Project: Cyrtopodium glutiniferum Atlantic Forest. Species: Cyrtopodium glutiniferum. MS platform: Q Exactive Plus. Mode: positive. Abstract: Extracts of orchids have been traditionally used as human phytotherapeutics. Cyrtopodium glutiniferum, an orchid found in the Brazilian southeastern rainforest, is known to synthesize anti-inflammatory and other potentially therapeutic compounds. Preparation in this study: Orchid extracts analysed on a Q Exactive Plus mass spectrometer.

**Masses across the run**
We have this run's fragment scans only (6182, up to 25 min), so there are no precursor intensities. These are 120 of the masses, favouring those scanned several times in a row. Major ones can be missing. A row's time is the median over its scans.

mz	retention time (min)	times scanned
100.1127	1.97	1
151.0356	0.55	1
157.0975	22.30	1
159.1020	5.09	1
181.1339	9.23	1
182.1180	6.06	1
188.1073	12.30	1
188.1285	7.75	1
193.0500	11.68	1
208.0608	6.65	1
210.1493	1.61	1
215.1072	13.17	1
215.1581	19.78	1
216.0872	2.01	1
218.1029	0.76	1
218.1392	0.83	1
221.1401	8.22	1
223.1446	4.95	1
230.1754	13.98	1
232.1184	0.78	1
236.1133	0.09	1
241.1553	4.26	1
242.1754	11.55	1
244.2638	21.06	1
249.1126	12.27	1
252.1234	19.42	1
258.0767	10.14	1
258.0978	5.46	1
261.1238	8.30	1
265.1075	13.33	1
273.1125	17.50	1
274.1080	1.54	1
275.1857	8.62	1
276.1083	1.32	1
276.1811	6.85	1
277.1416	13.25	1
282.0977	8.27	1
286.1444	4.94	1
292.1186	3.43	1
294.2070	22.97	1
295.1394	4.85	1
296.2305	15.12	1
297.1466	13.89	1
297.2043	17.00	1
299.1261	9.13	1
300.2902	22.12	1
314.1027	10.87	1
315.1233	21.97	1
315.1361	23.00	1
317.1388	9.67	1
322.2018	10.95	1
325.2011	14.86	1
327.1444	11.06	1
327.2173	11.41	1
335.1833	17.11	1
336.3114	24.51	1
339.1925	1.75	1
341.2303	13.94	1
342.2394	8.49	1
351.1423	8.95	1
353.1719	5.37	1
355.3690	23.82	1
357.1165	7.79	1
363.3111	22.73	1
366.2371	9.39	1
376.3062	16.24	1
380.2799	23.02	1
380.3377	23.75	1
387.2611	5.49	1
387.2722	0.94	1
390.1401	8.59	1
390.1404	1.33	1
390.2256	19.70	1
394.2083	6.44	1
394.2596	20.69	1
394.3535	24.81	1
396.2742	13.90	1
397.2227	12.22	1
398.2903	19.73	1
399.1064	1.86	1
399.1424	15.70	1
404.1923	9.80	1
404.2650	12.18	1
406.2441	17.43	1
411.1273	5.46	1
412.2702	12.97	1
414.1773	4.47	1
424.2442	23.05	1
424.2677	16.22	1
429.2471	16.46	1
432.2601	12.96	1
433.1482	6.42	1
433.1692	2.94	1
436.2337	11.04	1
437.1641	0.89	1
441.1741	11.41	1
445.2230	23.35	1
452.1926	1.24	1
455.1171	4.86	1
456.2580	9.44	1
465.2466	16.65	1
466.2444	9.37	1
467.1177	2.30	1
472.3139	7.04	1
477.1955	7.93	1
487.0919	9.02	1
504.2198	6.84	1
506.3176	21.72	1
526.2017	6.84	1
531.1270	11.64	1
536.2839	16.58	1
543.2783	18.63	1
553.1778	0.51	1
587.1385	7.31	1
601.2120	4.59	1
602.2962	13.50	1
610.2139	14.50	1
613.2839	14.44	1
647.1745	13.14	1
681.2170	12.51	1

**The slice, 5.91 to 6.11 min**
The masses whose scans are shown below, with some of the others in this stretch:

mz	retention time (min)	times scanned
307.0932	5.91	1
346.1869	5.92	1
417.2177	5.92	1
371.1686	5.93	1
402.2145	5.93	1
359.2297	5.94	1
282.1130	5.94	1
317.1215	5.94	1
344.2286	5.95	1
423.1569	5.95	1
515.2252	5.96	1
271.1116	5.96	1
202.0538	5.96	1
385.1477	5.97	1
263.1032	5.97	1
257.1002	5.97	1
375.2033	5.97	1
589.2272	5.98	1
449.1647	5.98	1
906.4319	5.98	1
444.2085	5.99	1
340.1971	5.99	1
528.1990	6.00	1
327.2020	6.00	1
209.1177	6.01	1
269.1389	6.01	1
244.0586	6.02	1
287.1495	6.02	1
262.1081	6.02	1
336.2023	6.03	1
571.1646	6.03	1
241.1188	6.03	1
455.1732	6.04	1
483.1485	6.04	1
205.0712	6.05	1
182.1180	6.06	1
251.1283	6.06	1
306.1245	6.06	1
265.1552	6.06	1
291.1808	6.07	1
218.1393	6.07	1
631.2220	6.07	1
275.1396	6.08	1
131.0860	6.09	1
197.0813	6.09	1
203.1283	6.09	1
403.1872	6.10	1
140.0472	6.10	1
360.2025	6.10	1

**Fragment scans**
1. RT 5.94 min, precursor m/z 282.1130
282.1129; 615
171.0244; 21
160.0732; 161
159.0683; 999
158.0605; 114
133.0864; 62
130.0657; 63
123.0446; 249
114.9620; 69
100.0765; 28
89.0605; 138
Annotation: Likely formula C17H15NO3 ([M+H]+, ion C17H16NO3+). Confidence 0.98.
Peak formulas, by exact mass:
123.0446: C7H7O2+
130.0657: C9H8N+
158.0605: C10H8NO+
159.0683: C10H9NO+•
282.1129: C17H16NO3+ precursor

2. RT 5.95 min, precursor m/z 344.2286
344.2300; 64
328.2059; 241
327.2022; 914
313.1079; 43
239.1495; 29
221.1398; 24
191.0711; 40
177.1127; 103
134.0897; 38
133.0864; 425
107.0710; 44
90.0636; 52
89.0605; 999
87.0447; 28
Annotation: heptaethylene glycol, OCCOCCOCCOCCOCCOCCOCCO or a close isomer (C14H30O8, [M+NH4]+). Confidence 0.97. Likely class: Organooxygen compounds.
Peak formulas, by exact mass:
89.0605: C4H9O2+
107.0710: C4H11O3+
133.0864: C6H13O3+
177.1127: C8H17O4+
327.2022: C14H31O8+ loss of NH3
344.2300: C14H34NO8+ precursor
Structure candidates for C14H30O8 [M+NH4]+, most likely first:
heptaethylene glycol, OCCOCCOCCOCCOCCOCCOCCO, p=47%
none of these, p=53%

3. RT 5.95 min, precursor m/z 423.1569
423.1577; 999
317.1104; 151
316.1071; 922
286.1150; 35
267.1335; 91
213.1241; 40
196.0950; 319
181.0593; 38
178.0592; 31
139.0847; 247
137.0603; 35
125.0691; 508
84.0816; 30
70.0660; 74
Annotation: Small ions: 70.0660 C4H8N+. Formula candidates: C18H28N2NaO6S+, score 0.13. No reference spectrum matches.

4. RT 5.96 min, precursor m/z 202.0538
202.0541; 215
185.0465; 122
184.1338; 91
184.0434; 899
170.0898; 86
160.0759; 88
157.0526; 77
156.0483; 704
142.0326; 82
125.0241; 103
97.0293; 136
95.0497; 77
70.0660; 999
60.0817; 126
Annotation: Likely formula C8H11NO3S ([M+H]+, ion C8H12NO3S+). Confidence 0.77.
Peak formulas, by exact mass:
70.0660: C4H8N+
95.0497: C6H7O+
97.0293: C5H5O2+
125.0241: C6H5O3+ loss of C2H7NS
142.0326: C6H8NOS+ loss of C2H4O2
156.0483: C7H10NOS+ loss of CH2O2
184.0434: C8H10NO2S+ loss of H2O
202.0541: C8H12NO3S+ precursor

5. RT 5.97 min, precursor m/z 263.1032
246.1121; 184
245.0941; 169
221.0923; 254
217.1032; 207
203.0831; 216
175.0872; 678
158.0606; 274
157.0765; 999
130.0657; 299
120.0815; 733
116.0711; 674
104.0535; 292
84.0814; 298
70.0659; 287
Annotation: Likely formula C13H14N2O4 ([M+H]+, ion C13H15N2O4+). Confidence 0.95.
Peak formulas, by exact mass:
70.0659: C4H8N+
84.0814: C5H10N+
116.0711: C5H10NO2+
120.0815: C8H10N+
130.0657: C9H8N+
157.0765: C10H9N2+
158.0606: C10H8NO+
175.0872: C10H11N2O+ loss of C3H4O3
203.0831: C11H11N2O2+ loss of C2H4O2
221.0923: C11H13N2O3+ loss of C2H2O
245.0941: C13H13N2O3+ loss of H2O

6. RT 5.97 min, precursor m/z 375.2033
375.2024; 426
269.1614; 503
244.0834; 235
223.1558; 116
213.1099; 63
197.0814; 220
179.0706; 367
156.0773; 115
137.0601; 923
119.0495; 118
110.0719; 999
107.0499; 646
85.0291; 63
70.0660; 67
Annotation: Ion formula probably C19H27N4O4+. Confidence 0.61.
Peak formulas, by exact mass:
70.0660: C4H8N+
85.0291: C4H5O2+
107.0499: C7H7O+
110.0719: C5H8N3+
119.0495: C8H7O+
137.0601: C8H9O2+
156.0773: C6H10N3O2+
179.0706: C10H11O3+
197.0814: C10H13O4+
223.1558: C11H19N4O+
269.1614: C12H21N4O3+
375.2024: C19H27N4O4+ precursor

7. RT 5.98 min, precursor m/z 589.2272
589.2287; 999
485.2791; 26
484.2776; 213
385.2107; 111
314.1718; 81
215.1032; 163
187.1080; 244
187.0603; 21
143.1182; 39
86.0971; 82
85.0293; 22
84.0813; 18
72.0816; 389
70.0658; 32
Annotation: Small ions: 143.1182 C7H15N2O+, 86.0971 C5H12N+, 85.0293 C4H5O2+, 72.0816 C4H10N+, 70.0658 C4H8N+. Often a marker: 86.0971 (leucine or isoleucine immonium); isomers are possible. Formula: undetermined. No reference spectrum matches.

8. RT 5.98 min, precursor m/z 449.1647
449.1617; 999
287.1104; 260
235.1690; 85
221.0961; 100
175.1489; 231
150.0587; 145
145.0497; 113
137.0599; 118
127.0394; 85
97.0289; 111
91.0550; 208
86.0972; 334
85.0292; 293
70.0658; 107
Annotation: Small ions: 127.0394 C6H7O3+, 97.0289 C5H5O2+, 91.0550 C7H7+, 86.0972 C5H12N+, 85.0292 C4H5O2+, 70.0658 C4H8N+. Often a marker: 91.0550 (benzyl or tropylium), 86.0972 (leucine or isoleucine immonium), 70.0658 (proline immonium); isomers are possible. Formula: undetermined. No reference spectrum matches.

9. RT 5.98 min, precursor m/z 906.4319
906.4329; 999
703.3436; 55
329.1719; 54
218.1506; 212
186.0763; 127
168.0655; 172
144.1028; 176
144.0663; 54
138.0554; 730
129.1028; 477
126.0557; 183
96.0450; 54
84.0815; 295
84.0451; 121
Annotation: Small ions: 144.1028 C7H14NO2+, 144.0663 C6H10NO3+, 138.0554 C7H8NO2+, 129.1028 C6H13N2O+, 126.0557 C6H8NO2+, 96.0450 C5H6NO+, 84.0815 C5H10N+, 84.0451 C4H6NO+. Often a marker: 84.0815 (lysine or pipecolate immonium), 84.0451 (glutamate or glutamine fragment); isomers are possible. Formula: undetermined. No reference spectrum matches.

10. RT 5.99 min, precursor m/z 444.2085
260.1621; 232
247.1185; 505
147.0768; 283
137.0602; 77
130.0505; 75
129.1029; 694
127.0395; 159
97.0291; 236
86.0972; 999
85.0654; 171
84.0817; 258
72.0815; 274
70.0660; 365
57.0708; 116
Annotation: Composition C17H34NO12+; not identified further. Confidence 1.00.
Peak formulas, by exact mass:
57.0708: C4H9+
85.0654: C5H9O+
97.0291: C5H5O2+
127.0395: C6H7O3+
137.0602: C8H9O2+
247.1185: C11H19O6+

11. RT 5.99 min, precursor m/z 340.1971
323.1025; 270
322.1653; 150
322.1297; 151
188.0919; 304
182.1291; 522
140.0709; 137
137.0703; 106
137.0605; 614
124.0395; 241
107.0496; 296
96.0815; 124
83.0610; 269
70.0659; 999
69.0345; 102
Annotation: Ion formula probably C14H30NO8+. The call may need more than this one scan. Confidence 0.73.
Peak formulas, by exact mass:
69.0345: C4H5O+
107.0496: C7H7O+
137.0605: C8H9O2+

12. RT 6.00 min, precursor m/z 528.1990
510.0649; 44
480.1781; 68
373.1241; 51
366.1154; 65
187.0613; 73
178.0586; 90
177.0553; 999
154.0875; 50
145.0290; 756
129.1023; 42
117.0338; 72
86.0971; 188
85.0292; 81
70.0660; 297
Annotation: Small ions: 154.0875 C8H12NO2+, 117.0338 C8H5O+, 86.0971 C5H12N+, 85.0292 C4H5O2+, 70.0660 C4H8N+. Often a marker: 86.0971 (leucine or isoleucine immonium), 70.0660 (proline immonium); isomers are possible. Formula candidates: C26H30N3O9+, score 0.30. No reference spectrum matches.

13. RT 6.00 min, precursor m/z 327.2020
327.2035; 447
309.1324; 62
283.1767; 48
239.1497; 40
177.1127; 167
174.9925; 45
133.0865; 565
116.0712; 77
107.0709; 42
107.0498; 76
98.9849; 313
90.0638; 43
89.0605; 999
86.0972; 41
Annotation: Elutes with scan 2, and together they fit one molecule, C14H30O8, as [M+NH4]+ there and [M+H]+ here. heptaethylene glycol, OCCOCCOCCOCCOCCOCCOCCO or a close isomer (C14H30O8, [M+H]+). Confidence 0.92. Likely class: Organooxygen compounds.
Peak formulas, by exact mass:
89.0605: C4H9O2+
107.0498: C7H7O+
107.0709: C4H11O3+
133.0865: C6H13O3+
177.1127: C8H17O4+
239.1497: C10H23O6+ loss of C4H8O2
283.1767: C12H27O7+ loss of C2H4O
327.2035: C14H31O8+ precursor
Structure candidates for C14H30O8 [M+H]+, most likely first:
heptaethylene glycol, OCCOCCOCCOCCOCCOCCOCCO, p=47%
none of these, p=53%

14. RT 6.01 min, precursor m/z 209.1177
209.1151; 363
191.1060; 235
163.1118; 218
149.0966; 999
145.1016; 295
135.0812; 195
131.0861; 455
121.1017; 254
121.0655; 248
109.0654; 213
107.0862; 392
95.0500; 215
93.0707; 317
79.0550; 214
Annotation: Composition C12H17O3+; not identified further. Confidence 1.00.
Peak formulas, by exact mass:
79.0550: C6H7+
93.0707: C7H9+
95.0500: C6H7O+
107.0862: C8H11+
109.0654: C7H9O+
121.0655: C8H9O+ loss of C4H8O2
121.1017: C9H13+ loss of C3H4O3
131.0861: C10H11+ loss of C2H6O3
135.0812: C9H11O+ loss of C3H6O2
145.1016: C11H13+ loss of CH2O2 + H2O
149.0966: C10H13O+ loss of C2H4O2
163.1118: C11H15O+ loss of CH2O2

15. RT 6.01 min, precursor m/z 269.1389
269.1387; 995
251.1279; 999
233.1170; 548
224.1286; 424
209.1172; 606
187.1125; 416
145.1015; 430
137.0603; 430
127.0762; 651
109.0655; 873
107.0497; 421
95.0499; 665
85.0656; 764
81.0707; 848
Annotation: Composition C14H21O5+; not identified further. Confidence 1.00.
Peak formulas, by exact mass:
81.0707: C6H9+
85.0656: C5H9O+
95.0499: C6H7O+
107.0497: C7H7O+
109.0655: C7H9O+
127.0762: C7H11O2+
137.0603: C8H9O2+
145.1015: C11H13+
187.1125: C13H15O+
269.1387: C14H21O5+ precursor

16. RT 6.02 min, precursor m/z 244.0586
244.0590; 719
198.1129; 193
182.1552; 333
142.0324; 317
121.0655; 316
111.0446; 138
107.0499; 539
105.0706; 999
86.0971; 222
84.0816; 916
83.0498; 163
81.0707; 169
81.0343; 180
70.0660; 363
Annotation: Formula candidates: C6H15NO7P+, score 0.54. If C6H15NO7P+: fragments: 111.0446 C6H7O2+, 83.0498 C5H7O+, 81.0707 C6H9+, 81.0343 C5H5O+. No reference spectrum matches.

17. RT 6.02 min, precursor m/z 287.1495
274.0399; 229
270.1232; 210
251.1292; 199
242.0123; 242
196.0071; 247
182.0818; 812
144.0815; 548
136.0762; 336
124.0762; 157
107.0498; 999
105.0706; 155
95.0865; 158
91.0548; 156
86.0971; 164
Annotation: Precursor loses NH3 to 270.1232, 2 H2O to 251.1292. Small ions: 144.0815 C10H10N+, 136.0762 C8H10NO+, 124.0762 C7H10NO+, 107.0498 C7H7O+, 105.0706 C8H9+, 95.0865 C7H11+, 91.0548 C7H7+, 86.0971 C5H12N+. Often a marker: 136.0762 (tyrosine immonium), 91.0548 (benzyl or tropylium), 86.0971 (leucine or isoleucine immonium); isomers are possible. Formula: undetermined. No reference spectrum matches.

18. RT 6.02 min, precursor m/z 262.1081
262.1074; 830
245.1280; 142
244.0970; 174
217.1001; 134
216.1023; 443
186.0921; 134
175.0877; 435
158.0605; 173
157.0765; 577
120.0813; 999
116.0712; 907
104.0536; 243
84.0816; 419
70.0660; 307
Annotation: Ion formula probably C14H16NO4+. Confidence 0.75.
Peak formulas, by exact mass:
70.0660: C4H8N+
84.0816: C5H10N+
116.0712: C5H10NO2+
120.0813: C8H10N+
158.0605: C10H8NO+
186.0921: C12H12NO+ loss of C2H4O3
216.1023: C13H14NO2+ loss of CH2O2
262.1074: C14H16NO4+ precursor

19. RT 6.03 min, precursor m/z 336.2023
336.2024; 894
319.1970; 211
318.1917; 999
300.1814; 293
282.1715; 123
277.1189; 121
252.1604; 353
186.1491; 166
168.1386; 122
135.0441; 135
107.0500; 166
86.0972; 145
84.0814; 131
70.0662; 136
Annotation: Likely formula C15H29NO7 ([M+H]+, ion C15H30NO7+). Confidence 0.95.
Peak formulas, by exact mass:
70.0662: C4H8N+
84.0814: C5H10N+
86.0972: C5H12N+
107.0500: C7H7O+
135.0441: C8H7O2+
168.1386: C10H18NO+
186.1491: C10H20NO2+
252.1604: C14H22NO3+
282.1715: C15H24NO4+ loss of 3 H2O
300.1814: C15H26NO5+ loss of 2 H2O
336.2024: C15H30NO7+ precursor

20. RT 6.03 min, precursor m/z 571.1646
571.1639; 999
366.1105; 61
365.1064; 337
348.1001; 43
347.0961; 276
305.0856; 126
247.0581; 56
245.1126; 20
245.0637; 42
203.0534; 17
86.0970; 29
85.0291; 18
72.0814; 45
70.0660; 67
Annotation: Precursor loses C12H20O10 to 247.0581. Small ions: 86.0970 C5H12N+, 85.0291 C4H5O2+, 72.0814 C4H10N+, 70.0660 C4H8N+. Often a marker: 70.0660 (proline immonium); isomers are possible. Formula: undetermined. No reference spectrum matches.

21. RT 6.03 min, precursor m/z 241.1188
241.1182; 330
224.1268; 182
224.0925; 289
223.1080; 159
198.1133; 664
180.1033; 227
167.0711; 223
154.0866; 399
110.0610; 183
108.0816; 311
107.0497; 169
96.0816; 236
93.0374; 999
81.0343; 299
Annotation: Ion formula probably C11H17N2O4+. Confidence 0.79.
Peak formulas, by exact mass:
81.0343: C5H5O+
96.0816: C6H10N+
107.0497: C7H7O+
108.0816: C7H10N+
110.0610: C6H8NO+
154.0866: C8H12NO2+ loss of C3H5NO2
167.0711: C9H11O3+ loss of C2H6N2O
180.1033: C10H14NO2+ loss of CH3NO2
198.1133: C10H16NO3+ loss of HNCO
223.1080: C11H15N2O3+ loss of H2O
224.0925: C11H14NO4+ loss of NH3
241.1182: C11H17N2O4+ precursor

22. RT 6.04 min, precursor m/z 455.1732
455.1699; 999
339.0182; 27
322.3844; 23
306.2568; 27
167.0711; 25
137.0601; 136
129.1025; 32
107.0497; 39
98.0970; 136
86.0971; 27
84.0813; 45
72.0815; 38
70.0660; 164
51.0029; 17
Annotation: Small ions: 129.1025 C6H13N2O+, 107.0497 C7H7O+, 98.0970 C6H12N+, 86.0971 C5H12N+, 84.0813 C5H10N+, 72.0815 C4H10N+, 70.0660 C4H8N+. Often a marker: 86.0971 (leucine or isoleucine immonium), 84.0813 (lysine or pipecolate immonium), 70.0660 (proline immonium); isomers are possible. Formula: undetermined. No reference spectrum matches.

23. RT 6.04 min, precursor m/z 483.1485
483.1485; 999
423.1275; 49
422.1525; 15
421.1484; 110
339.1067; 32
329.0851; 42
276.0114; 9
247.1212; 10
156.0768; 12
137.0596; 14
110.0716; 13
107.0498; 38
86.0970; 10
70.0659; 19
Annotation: Small ions: 110.0716 C5H8N3+, 107.0498 C7H7O+, 86.0970 C5H12N+, 70.0659 C4H8N+. Often a marker: 70.0659 (proline immonium); isomers are possible. Formula: undetermined. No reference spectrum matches.

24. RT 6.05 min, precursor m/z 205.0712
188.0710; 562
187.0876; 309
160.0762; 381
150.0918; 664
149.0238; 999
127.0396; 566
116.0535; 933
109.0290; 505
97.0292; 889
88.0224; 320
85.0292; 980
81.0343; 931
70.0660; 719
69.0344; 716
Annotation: Small ions: 150.0918 C9H12NO+, 127.0396 C6H7O3+, 97.0292 C5H5O2+, 85.0292 C4H5O2+, 81.0343 C5H5O+, 70.0660 C4H8N+, 69.0344 C4H5O+. Often a marker: 70.0660 (proline immonium); isomers are possible. Formula: undetermined. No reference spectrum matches.

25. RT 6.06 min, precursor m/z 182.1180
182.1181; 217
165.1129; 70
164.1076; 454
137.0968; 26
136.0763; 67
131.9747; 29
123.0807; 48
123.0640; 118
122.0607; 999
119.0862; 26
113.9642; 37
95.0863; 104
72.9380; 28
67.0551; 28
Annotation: Composition C10H16NO2+; not identified further. Confidence 1.00.
Peak formulas, by exact mass:
95.0863: C7H11+ loss of C3H5NO2
122.0607: C7H8NO+ loss of C3H8O
123.0807: C8H11O+ loss of C2H5NO
136.0763: C8H10NO+ loss of C2H6O
164.1076: C10H14NO+ loss of H2O
182.1181: C10H16NO2+ precursor

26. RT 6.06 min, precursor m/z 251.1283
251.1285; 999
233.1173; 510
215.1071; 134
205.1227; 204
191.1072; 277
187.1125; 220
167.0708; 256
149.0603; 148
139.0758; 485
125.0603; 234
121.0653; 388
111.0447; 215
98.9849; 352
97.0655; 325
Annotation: Composition C14H19O4+; not identified further. Confidence 0.99.
Peak formulas, by exact mass:
97.0655: C6H9O+
111.0447: C6H7O2+
121.0653: C8H9O+
125.0603: C7H9O2+
139.0758: C8H11O2+
149.0603: C9H9O2+
167.0708: C9H11O3+ loss of C5H8O
187.1125: C13H15O+ loss of CH2O2 + H2O
191.1072: C12H15O2+ loss of C2H4O2
205.1227: C13H17O2+ loss of CH2O2
215.1071: C14H15O2+ loss of 2 H2O
251.1285: C14H19O4+ precursor

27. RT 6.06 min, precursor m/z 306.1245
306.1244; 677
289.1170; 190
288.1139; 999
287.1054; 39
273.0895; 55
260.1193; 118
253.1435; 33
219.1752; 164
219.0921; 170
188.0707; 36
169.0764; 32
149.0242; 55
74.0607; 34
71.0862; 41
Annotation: Likely formula C18H15N3O2 ([M+H]+, ion C18H16N3O2+). Confidence 0.81.
Peak formulas, by exact mass:
219.0921: C15H11N2+ loss of C3H5NO2
260.1193: C17H14N3+ loss of CH2O2
288.1139: C18H14N3O+ loss of H2O
306.1244: C18H16N3O2+ precursor

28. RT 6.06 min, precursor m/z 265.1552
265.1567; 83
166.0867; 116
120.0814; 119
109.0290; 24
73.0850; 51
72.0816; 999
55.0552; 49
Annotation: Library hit: Valylphenylalanine; C14H20N2O3; [M+H]+; CC(C)C(N)C(=O)NC(Cc1ccccc1)C(=O)O.
Peak formulas, by exact mass:
55.0552: C4H7+
72.0816: C4H10N+ valine immonium
120.0814: C8H10N+ phenylalanine immonium
166.0867: C9H12NO2+ (*NC(Cc1ccccc1)C(=O)O)
265.1567: C14H21N2O3+ precursor

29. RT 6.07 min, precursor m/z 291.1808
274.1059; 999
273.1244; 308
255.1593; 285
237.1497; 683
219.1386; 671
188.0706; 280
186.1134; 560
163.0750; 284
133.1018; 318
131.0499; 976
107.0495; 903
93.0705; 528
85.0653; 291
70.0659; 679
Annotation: Precursor loses 2 H2O to 255.1593, 3 H2O to 237.1497. Small ions: 85.0653 C5H9O+, 70.0659 C4H8N+. Often a marker: 70.0659 (proline immonium); isomers are possible. Formula: undetermined. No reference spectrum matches.

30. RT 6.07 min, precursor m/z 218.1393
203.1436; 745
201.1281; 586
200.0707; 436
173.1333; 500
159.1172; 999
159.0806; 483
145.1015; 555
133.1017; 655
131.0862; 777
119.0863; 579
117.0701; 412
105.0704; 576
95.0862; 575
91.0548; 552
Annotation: Composition C10H20NO4+; not identified further. A better scan would help confirm this.

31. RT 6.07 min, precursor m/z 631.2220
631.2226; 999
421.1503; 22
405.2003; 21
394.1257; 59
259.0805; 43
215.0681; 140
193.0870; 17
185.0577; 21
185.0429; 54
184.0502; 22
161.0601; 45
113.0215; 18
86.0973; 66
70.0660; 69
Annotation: Small ions: 86.0973 C5H12N+, 70.0660 C4H8N+. Often a marker: 86.0973 (leucine or isoleucine immonium), 70.0660 (proline immonium); isomers are possible. Formula: undetermined. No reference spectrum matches.

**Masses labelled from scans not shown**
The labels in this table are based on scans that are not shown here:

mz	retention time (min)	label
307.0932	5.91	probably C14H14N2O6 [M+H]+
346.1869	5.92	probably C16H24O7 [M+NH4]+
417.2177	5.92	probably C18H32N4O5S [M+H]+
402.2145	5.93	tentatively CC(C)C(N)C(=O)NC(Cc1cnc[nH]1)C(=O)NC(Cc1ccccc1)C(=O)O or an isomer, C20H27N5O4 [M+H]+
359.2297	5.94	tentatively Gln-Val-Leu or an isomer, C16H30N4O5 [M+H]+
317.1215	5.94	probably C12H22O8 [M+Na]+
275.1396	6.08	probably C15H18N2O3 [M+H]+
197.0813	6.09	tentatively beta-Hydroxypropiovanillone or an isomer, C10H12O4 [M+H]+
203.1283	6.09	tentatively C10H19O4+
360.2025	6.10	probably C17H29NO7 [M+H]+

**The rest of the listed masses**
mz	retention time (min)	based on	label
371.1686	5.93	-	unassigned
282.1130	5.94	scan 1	probably C17H15NO3 [M+H]+
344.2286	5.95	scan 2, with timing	probably [M+NH4]+ of the molecule that gives 327.2020 (heptaethylene glycol or an isomer), usually a lab contaminant
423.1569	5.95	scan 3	unassigned
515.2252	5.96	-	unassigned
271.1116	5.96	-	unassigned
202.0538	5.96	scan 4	probably C8H11NO3S [M+H]+
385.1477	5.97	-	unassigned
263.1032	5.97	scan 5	probably C13H14N2O4 [M+H]+
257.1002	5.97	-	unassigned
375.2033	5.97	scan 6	tentatively C19H27N4O4+
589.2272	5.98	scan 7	unassigned
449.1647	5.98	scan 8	unassigned
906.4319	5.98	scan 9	unassigned
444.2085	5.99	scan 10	C17H34NO12+
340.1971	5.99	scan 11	tentatively C14H30NO8+
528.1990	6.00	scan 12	unassigned
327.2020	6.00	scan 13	heptaethylene glycol or an isomer, C14H30O8 [M+H]+, usually a lab contaminant
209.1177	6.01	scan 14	C12H17O3+
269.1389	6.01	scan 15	C14H21O5+
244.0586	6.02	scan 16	unassigned
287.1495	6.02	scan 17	unassigned
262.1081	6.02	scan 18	tentatively C14H16NO4+
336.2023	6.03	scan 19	probably C15H29NO7 [M+H]+
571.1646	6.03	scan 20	unassigned
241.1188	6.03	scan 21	tentatively C11H17N2O4+
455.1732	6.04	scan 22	unassigned
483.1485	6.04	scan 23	unassigned
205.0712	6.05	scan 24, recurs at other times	unassigned (perhaps background, or a peak's tail)
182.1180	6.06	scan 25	C10H16NO2+
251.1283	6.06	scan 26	C14H19O4+
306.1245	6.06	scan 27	probably C18H15N3O2 [M+H]+
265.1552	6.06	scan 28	putatively Valylphenylalanine, C14H20N2O3 [M+H]+
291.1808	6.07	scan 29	unassigned
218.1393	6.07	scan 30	probably C10H20NO4+
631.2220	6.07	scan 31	unassigned
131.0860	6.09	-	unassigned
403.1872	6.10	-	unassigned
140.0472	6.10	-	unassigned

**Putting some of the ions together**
- At 6.00 min, 2 masses probably come from one molecule, heptaethylene glycol or an isomer (C14H30O8), usually a lab contaminant: 327.2020 [M+H]+ and 344.2286 [M+NH4]+.